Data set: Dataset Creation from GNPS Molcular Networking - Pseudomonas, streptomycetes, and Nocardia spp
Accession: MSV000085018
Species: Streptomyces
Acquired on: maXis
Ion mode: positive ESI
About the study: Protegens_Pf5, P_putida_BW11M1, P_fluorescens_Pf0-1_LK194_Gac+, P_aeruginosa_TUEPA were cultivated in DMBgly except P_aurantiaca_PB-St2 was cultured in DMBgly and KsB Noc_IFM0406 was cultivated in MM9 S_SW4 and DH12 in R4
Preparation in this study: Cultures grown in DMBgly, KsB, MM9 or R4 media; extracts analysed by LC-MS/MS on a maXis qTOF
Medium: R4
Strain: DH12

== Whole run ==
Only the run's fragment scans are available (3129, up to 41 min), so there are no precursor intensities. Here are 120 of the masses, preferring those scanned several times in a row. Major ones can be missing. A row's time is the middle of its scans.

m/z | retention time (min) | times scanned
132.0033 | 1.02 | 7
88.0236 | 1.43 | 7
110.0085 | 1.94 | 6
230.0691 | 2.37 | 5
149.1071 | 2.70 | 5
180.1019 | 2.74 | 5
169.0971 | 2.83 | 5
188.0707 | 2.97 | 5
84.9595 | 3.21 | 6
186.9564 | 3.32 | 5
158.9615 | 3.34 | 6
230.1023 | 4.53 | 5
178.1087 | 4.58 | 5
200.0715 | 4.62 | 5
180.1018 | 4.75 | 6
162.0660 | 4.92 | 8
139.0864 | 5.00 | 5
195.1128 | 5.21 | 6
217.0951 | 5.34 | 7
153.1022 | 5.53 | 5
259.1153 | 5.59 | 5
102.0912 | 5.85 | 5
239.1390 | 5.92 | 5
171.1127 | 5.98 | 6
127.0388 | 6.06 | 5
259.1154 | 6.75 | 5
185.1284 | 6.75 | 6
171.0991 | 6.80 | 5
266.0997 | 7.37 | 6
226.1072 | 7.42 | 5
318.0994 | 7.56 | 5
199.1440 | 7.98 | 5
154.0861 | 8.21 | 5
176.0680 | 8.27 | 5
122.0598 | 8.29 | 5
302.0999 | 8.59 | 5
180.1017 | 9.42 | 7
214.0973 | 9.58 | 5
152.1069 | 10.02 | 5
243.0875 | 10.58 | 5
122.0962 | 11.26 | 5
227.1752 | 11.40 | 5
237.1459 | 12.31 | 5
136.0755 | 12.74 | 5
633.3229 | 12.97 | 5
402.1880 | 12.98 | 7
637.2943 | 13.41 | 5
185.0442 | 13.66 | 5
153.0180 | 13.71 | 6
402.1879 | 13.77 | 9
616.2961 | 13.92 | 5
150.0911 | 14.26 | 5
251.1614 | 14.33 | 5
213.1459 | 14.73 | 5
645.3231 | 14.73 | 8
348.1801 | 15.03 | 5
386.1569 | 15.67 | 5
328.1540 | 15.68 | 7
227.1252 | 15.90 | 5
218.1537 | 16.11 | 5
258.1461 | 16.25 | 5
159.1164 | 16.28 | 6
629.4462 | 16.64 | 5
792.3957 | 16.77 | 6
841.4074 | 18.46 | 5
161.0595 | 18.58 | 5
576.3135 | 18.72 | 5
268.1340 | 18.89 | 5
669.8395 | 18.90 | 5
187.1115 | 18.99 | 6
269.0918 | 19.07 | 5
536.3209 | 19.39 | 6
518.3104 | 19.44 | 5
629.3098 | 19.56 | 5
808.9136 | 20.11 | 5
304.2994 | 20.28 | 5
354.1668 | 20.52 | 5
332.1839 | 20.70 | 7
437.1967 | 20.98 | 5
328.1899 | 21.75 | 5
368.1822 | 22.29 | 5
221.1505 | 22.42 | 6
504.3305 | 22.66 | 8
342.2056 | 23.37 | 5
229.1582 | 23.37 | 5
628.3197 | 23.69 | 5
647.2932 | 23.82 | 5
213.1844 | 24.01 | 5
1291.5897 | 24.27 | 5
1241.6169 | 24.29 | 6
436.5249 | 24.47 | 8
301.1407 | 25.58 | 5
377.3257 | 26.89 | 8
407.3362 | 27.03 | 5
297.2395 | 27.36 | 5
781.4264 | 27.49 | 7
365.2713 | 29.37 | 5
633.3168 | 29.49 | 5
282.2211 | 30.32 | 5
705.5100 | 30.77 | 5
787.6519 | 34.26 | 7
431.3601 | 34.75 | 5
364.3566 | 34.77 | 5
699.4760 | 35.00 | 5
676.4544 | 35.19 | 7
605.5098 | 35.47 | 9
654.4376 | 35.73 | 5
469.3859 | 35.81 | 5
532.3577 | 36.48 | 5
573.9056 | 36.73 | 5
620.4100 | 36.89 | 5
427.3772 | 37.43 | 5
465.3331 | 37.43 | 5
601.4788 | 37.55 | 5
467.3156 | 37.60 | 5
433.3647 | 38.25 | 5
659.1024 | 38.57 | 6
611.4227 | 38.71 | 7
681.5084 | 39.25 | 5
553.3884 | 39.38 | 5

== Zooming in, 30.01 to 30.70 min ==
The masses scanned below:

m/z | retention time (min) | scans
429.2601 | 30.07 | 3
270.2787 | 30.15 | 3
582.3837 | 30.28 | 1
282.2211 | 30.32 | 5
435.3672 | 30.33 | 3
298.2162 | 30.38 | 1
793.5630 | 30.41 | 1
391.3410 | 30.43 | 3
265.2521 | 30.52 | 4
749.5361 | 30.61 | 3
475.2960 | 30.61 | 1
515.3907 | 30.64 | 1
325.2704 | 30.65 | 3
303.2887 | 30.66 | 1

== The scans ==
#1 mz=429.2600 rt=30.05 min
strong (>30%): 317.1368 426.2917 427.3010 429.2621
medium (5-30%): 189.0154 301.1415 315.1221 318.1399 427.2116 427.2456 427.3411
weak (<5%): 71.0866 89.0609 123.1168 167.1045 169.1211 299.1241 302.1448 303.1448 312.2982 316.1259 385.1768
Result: Ion C24H38NaO5+, likely [M+Na]+ of C24H38O5; structure open.

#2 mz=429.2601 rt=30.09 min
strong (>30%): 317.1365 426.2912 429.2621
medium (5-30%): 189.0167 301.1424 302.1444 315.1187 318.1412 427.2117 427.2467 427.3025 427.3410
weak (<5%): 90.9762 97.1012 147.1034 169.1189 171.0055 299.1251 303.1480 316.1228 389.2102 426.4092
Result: Ion C24H38NaO5+, likely [M+Na]+ of C24H38O5; structure open. Likely class: Benzene and substituted derivatives.
Annotated peaks:
  429.2621 = precursor
  317.1365 = C16H22NaO5+ loss of C8H16
  301.1424 = C16H22NaO4+ loss of C8H16O
  189.0167 = C8H6NaO4+

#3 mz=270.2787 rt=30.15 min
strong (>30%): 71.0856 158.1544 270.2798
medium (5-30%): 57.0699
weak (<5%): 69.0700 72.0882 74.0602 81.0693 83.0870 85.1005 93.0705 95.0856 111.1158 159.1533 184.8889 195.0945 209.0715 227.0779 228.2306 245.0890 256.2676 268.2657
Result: Ion C17H36NO+, likely [M+H]+ of C17H35NO; structure open.
Annotated peaks:
  270.2798 = precursor
  158.1544 = C9H20NO+ loss of C8H16
  95.0856 = C7H11+
  81.0693 = C6H9+
  74.0602 = C3H8NO+ loss of C14H28
  71.0856 = C5H11+ loss of C12H25NO
  69.0700 = C5H9+
  57.0699 = C4H9+
Structure candidates for C17H35NO [M+H]+, most likely first:
  N,N-bis(2-ethylhexyl)formamide, CCCCC(CC)CN(C=O)CC(CC)CCCC 0.10
  not listed 0.90

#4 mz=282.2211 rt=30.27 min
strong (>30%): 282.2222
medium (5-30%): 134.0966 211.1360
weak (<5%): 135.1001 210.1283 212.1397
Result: Ion C20H28N+, likely [M+H]+ of C20H27N; structure open.
Annotated peaks:
  282.2222 = precursor
  211.1360 = C15H17N+•
  210.1283 = C15H16N+ loss of C5H12
  134.0966 = C9H12N+ loss of C11H16
Structure candidates for C20H27N [M+H]+, most likely first:
  N-phenyl-4-(2,4,4-trimethylpentan-2-yl)aniline, CC(C)(C)CC(C)(C)c1ccc(Nc2ccccc2)cc1 0.16
  4-(2-methylheptan-2-yl)-N-phenylaniline, CCCCCC(C)(C)c1ccc(Nc2ccccc2)cc1 0.05
  not listed 0.79

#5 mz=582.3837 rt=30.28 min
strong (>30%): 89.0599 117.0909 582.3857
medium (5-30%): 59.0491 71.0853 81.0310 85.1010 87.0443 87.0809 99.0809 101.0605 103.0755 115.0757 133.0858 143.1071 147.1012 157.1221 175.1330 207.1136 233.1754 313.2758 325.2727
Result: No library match. Candidate ion formulas, none certain: C28H56NO11+ 0.66. Under C28H56NO11+: assigned product ions: 233.1754 C12H25O4+, 175.1330 C9H19O3+, 157.1221 C9H17O2+, 147.1012 C7H15O3+, 143.1071 C8H15O2+, 133.0858 C6H13O3+, 117.0909 C6H13O2+, 115.0757 C6H11O2+, 103.0755 C5H11O2+, 101.0605 C5H9O2+, 99.0809 C6H11O+, 89.0599 C4H9O2+, 87.0809 C5H11O+, 87.0443 C4H7O2+, 85.1010 C6H13+, 71.0853 C5H11+, 59.0491 C3H7O+.

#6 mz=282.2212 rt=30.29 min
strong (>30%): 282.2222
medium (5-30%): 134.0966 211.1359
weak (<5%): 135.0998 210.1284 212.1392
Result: Ion C20H28N+, likely [M+H]+ of C20H27N; structure open.
Annotated peaks:
  282.2222 = precursor
  211.1359 = C15H17N+•
  210.1284 = C15H16N+ loss of C5H12
  134.0966 = C9H12N+ loss of C11H16
Structure candidates for C20H27N [M+H]+, most likely first:
  N-phenyl-4-(2,4,4-trimethylpentan-2-yl)aniline, CC(C)(C)CC(C)(C)c1ccc(Nc2ccccc2)cc1 0.32
  DBDPA, CC(C)(C)c1ccc(Nc2ccc(C(C)(C)C)cc2)cc1 0.04
  not listed 0.64

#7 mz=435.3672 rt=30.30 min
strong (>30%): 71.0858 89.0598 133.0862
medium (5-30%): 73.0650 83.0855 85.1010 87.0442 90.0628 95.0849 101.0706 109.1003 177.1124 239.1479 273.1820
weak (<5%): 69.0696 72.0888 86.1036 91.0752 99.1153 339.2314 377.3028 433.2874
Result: Ion C24H51O6+, likely [M+H]+ of C24H50O6; structure open. Likely class: Organooxygen compounds.
Annotated peaks:
  95.0849 = C7H11+
  91.0752 = C4H11O2+
  87.0442 = C4H7O2+
  85.1010 = C6H13+
  83.0855 = C6H11+
  73.0650 = C4H9O+
  71.0858 = C5H11+
  69.0696 = C5H9+

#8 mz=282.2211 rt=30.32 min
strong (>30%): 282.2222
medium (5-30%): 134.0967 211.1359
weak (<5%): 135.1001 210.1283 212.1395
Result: Ion C20H28N+, likely [M+H]+ of C20H27N; structure open.
Annotated peaks:
  282.2222 = precursor
  211.1359 = C15H17N+•
  210.1283 = C15H16N+ loss of C5H12
  134.0967 = C9H12N+ loss of C11H16
Structure candidates for C20H27N [M+H]+, most likely first:
  N-phenyl-4-(2,4,4-trimethylpentan-2-yl)aniline, CC(C)(C)CC(C)(C)c1ccc(Nc2ccccc2)cc1 0.32
  DBDPA, CC(C)(C)c1ccc(Nc2ccc(C(C)(C)C)cc2)cc1 0.04
  not listed 0.64

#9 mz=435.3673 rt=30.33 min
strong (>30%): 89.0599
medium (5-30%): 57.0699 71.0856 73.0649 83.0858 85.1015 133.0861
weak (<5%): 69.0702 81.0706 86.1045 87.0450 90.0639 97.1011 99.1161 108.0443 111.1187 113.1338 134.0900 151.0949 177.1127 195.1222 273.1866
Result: Ion C24H51O6+, likely [M+H]+ of C24H50O6; structure open. Likely class: Organooxygen compounds.
Annotated peaks:
  87.0450 = C4H7O2+
  85.1015 = C6H13+
  83.0858 = C6H11+
  73.0649 = C4H9O+
  71.0856 = C5H11+
  69.0702 = C5H9+
  57.0699 = C4H9+

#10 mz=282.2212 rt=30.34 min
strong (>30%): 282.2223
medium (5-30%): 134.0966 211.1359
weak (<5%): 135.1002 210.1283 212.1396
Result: Ion C20H28N+, likely [M+H]+ of C20H27N; structure open.
Annotated peaks:
  282.2223 = precursor
  211.1359 = C15H17N+•
  210.1283 = C15H16N+ loss of C5H12
  134.0966 = C9H12N+ loss of C11H16
Structure candidates for C20H27N [M+H]+, most likely first:
  N-phenyl-4-(2,4,4-trimethylpentan-2-yl)aniline, CC(C)(C)CC(C)(C)c1ccc(Nc2ccccc2)cc1 0.32
  DBDPA, CC(C)(C)c1ccc(Nc2ccc(C(C)(C)C)cc2)cc1 0.04
  not listed 0.64

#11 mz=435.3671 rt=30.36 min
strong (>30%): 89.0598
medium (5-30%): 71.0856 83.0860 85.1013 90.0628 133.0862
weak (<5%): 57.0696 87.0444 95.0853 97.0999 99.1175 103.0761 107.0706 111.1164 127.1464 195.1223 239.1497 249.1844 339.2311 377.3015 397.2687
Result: Ion C24H51O6+, likely [M+H]+ of C24H50O6; structure open. Likely class: Organooxygen compounds.
Annotated peaks:
  85.1013 = C6H13+
  83.0860 = C6H11+
  71.0856 = C5H11+

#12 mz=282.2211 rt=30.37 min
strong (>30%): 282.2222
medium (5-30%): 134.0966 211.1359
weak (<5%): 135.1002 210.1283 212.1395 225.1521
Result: Ion C20H28N+, likely [M+H]+ of C20H27N; structure open. Likely class: Benzene and substituted derivatives.
Annotated peaks:
  282.2222 = precursor
  211.1359 = C15H17N+•
  210.1283 = C15H16N+ loss of C5H12
  134.0966 = C9H12N+ loss of C11H16
Structure candidates for C20H27N [M+H]+, most likely first:
  N-phenyl-4-(2,4,4-trimethylpentan-2-yl)aniline, CC(C)(C)CC(C)(C)c1ccc(Nc2ccccc2)cc1 0.32
  DBDPA, CC(C)(C)c1ccc(Nc2ccc(C(C)(C)C)cc2)cc1 0.04
  not listed 0.64

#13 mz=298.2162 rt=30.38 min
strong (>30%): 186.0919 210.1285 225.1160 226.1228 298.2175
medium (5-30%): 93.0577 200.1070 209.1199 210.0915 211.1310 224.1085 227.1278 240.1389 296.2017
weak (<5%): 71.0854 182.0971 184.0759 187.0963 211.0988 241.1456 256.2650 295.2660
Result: Ion C20H28NO+, likely [M+H]+ of C20H27NO; structure open. Likely class: Benzene and substituted derivatives.
Annotated peaks:
  298.2175 = precursor
  240.1389 = C16H18NO+ loss of C4H10
  226.1228 = C15H16NO+ loss of C5H12
  210.1285 = C15H16N+ loss of C5H12O
  200.1070 = C13H14NO+ loss of C7H14
  186.0919 = C12H12NO+ loss of C8H16

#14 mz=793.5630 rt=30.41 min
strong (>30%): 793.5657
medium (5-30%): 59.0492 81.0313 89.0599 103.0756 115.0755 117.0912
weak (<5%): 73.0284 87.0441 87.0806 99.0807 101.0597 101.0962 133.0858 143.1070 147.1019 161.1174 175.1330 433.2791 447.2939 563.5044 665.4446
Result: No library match. No confident formula. Low-mass fragments fit 161.1174 C8H17O3+, 147.1019 C7H15O3+, 143.1070 C8H15O2+, 117.0912 C6H13O2+, 115.0755 C6H11O2+, 103.0756 C5H11O2+, 101.0962 C6H13O+, 101.0597 C5H9O2+, 99.0807 C6H11O+, 89.0599 C4H9O2+, 87.0806 C5H11O+, 87.0441 C4H7O2+, 73.0284 C3H5O2+, 59.0492 C3H7O+. Often a marker: 89.0599 (polyethylene glycol unit); isomers are possible.

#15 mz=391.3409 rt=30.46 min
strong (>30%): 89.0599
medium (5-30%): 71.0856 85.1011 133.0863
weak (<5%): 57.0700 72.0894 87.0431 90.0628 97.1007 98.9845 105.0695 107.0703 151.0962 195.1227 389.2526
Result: Tentatively 2-[2-[2-(2-tetradecoxyethoxy)ethoxy]ethoxy]ethanol, CCCCCCCCCCCCCCOCCOCCOCCOCCO or a related isomer (C22H46O5, [M+H]+). Likely class: Organooxygen compounds.
Annotated peaks:
  195.1227 = C8H19O5+ loss of C14H28
  85.1011 = C6H13+
  71.0856 = C5H11+

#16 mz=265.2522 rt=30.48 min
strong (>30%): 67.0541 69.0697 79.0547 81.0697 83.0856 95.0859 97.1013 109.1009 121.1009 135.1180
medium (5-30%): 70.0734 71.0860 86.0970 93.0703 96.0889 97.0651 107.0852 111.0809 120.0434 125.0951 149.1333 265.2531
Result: Precursor ion composition C18H33O+; no structure assigned.
Annotated peaks:
  265.2531 = precursor
  149.1333 = C11H17+ loss of C7H16O
  135.1180 = C10H15+ loss of C8H18O
  121.1009 = C9H13+ loss of C9H20O
  111.0809 = C7H11O+ loss of C11H22
  109.1009 = C8H13+ loss of C10H20O
  107.0852 = C8H11+ loss of C10H22O
  97.1013 = C7H13+ loss of C11H20O
  97.0651 = C6H9O+ loss of C12H24
  95.0859 = C7H11+ loss of C11H22O
  93.0703 = C7H9+ loss of C11H24O
  83.0856 = C6H11+ loss of C12H22O
  81.0697 = C6H9+ loss of C12H24O
  79.0547 = C6H7+ loss of C12H26O
  71.0860 = C5H11+ loss of C13H22O
  69.0697 = C5H9+ loss of C13H24O
  67.0541 = C5H7+ loss of C13H26O

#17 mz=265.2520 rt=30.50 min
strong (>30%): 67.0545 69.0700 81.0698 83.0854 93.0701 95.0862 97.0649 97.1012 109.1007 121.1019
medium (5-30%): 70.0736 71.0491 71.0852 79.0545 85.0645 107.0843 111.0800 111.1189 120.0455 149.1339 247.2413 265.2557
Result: Composition C18H33O+; not identified further.
Annotated peaks:
  265.2557 = precursor
  121.1019 = C9H13+ loss of C9H20O
  111.0800 = C7H11O+ loss of C11H22
  109.1007 = C8H13+ loss of C10H20O
  97.1012 = C7H13+ loss of C11H20O
  97.0649 = C6H9O+ loss of C12H24
  95.0862 = C7H11+ loss of C11H22O
  93.0701 = C7H9+ loss of C11H24O
  85.0645 = C5H9O+ loss of C13H24
  83.0854 = C6H11+ loss of C12H22O
  81.0698 = C6H9+ loss of C12H24O
  79.0545 = C6H7+ loss of C12H26O
  71.0852 = C5H11+ loss of C13H22O
  71.0491 = C4H7O+ loss of C14H26
  69.0700 = C5H9+ loss of C13H24O
  67.0545 = C5H7+ loss of C13H26O

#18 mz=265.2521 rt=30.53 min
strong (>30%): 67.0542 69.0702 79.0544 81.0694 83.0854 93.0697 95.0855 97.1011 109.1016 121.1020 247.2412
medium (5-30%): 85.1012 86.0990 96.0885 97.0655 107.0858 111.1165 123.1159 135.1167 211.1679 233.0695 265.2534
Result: Composition C18H33O+; not identified further. Likely class: Fatty Acyls.
Annotated peaks:
  265.2534 = precursor
  135.1167 = C10H15+ loss of C8H18O
  121.1020 = C9H13+ loss of C9H20O
  111.1165 = C8H15+ loss of C10H18O
  109.1016 = C8H13+ loss of C10H20O
  107.0858 = C8H11+ loss of C10H22O
  97.1011 = C7H13+ loss of C11H20O
  97.0655 = C6H9O+ loss of C12H24
  95.0855 = C7H11+ loss of C11H22O
  93.0697 = C7H9+ loss of C11H24O
  85.1012 = C6H13+ loss of C12H20O
  83.0854 = C6H11+ loss of C12H22O
  81.0694 = C6H9+ loss of C12H24O
  79.0544 = C6H7+ loss of C12H26O
  69.0702 = C5H9+ loss of C13H24O
  67.0542 = C5H7+ loss of C13H26O

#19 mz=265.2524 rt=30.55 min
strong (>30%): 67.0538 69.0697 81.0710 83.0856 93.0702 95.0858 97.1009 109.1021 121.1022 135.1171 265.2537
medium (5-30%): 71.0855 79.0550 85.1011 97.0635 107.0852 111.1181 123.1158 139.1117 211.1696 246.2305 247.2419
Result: Composition C18H33O+; not identified further. Likely class: Fatty Acyls.
Annotated peaks:
  265.2537 = precursor
  247.2419 = C18H31+ loss of H2O
  139.1117 = C9H15O+ loss of C9H18
  135.1171 = C10H15+ loss of C8H18O
  121.1022 = C9H13+ loss of C9H20O
  109.1021 = C8H13+ loss of C10H20O
  107.0852 = C8H11+ loss of C10H22O
  97.1009 = C7H13+ loss of C11H20O
  95.0858 = C7H11+ loss of C11H22O
  93.0702 = C7H9+ loss of C11H24O
  85.1011 = C6H13+ loss of C12H20O
  83.0856 = C6H11+ loss of C12H22O
  81.0710 = C6H9+ loss of C12H24O
  79.0550 = C6H7+ loss of C12H26O
  71.0855 = C5H11+ loss of C13H22O
  69.0697 = C5H9+ loss of C13H24O
  67.0538 = C5H7+ loss of C13H26O

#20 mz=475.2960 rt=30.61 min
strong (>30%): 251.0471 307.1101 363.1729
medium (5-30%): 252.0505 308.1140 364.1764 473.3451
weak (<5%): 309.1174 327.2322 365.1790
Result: Ion C28H44O4P+, likely [M+H]+ of C28H43O4P; structure open. Likely class: Organic phosphoric acids and derivatives.
Annotated peaks:
  363.1729 = C20H28O4P+ loss of C8H16
  307.1101 = C16H20O4P+ loss of C12H24
  251.0471 = C12H12O4P+

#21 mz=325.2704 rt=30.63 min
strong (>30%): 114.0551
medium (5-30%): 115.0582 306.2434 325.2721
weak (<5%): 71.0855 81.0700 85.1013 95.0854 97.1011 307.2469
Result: Composition C18H38NaO3+; not identified further. Another ion of the same compound would help confirm this. Much of the strong signal is not assigned to this ion.

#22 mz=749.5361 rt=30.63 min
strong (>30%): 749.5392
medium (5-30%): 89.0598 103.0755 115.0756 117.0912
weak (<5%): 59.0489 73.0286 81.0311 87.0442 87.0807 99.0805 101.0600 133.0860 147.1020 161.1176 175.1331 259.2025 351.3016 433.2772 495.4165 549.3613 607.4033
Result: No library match. No confident formula. Low-mass fragments fit 161.1176 C8H17O3+, 147.1020 C7H15O3+, 133.0860 C6H13O3+, 117.0912 C6H13O2+, 115.0756 C6H11O2+, 103.0755 C5H11O2+, 101.0600 C5H9O2+, 99.0805 C6H11O+, 89.0598 C4H9O2+, 87.0807 C5H11O+, 87.0442 C4H7O2+, 73.0286 C3H5O2+, 59.0489 C3H7O+. Often a marker: 133.0860 (polyethylene glycol unit), 89.0598 (polyethylene glycol unit); isomers are possible.

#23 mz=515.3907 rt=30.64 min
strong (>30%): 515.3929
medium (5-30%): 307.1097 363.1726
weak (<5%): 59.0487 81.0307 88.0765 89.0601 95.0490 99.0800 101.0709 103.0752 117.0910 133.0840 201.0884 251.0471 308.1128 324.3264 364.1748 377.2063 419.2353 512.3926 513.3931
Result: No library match. No confident formula. Low-mass fragments fit 117.0910 C6H13O2+, 101.0709 C4H9N2O+, 89.0601 C4H9O2+, 88.0765 C4H10NO+, 59.0487 C3H7O+.

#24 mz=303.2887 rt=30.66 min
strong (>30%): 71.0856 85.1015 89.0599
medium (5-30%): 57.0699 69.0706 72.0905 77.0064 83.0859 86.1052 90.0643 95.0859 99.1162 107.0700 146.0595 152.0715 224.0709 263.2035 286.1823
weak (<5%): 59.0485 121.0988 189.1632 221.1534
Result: Tentatively 2-(2-tetradecoxyethoxy)ethanol, CCCCCCCCCCCCCCOCCOCCO or a related isomer (C18H38O3, [M+H]+). Likely class: Organooxygen compounds.
Annotated peaks:
  107.0700 = C4H11O3+ loss of C14H28
  99.1162 = C7H15+
  95.0859 = C7H11+
  85.1015 = C6H13+
  83.0859 = C6H11+
  71.0856 = C5H11+
  69.0706 = C5H9+
  59.0485 = C3H7O+
  57.0699 = C4H9+

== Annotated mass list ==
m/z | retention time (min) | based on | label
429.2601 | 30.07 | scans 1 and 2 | probably C24H38O5 [M+Na]+
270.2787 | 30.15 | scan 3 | probably C17H35NO [M+H]+
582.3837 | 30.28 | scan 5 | unlabelled
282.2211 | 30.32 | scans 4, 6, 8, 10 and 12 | probably C20H27N [M+H]+
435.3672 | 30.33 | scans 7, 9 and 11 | probably C24H50O6 [M+H]+
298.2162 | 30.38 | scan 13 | probably C20H27NO [M+H]+
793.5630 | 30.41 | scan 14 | unlabelled
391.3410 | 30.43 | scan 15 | tentatively 2-[2-[2-(2-tetradecoxyethoxy)ethoxy]ethoxy]ethanol or an isomer, C22H46O5 [M+H]+, usually a lab contaminant
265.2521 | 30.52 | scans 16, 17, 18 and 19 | C18H33O+
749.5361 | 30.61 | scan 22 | unlabelled
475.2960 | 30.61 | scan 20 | probably C28H43O4P [M+H]+
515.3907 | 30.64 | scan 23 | unlabelled
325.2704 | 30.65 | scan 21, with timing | probably [M+Na]+ of the molecule that gives 303.2887 (tentatively 2-(2-tetradecoxyethoxy)ethanol or an isomer), usually a lab contaminant
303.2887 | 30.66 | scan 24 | tentatively 2-(2-tetradecoxyethoxy)ethanol or an isomer, C18H38O3 [M+H]+, usually a lab contaminant

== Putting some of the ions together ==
- At 30.66 min, 2 masses probably come from one molecule, tentatively 2-(2-tetradecoxyethoxy)ethanol or an isomer (C18H38O3), usually a lab contaminant: 303.2887 [M+H]+ and 325.2704 [M+Na]+.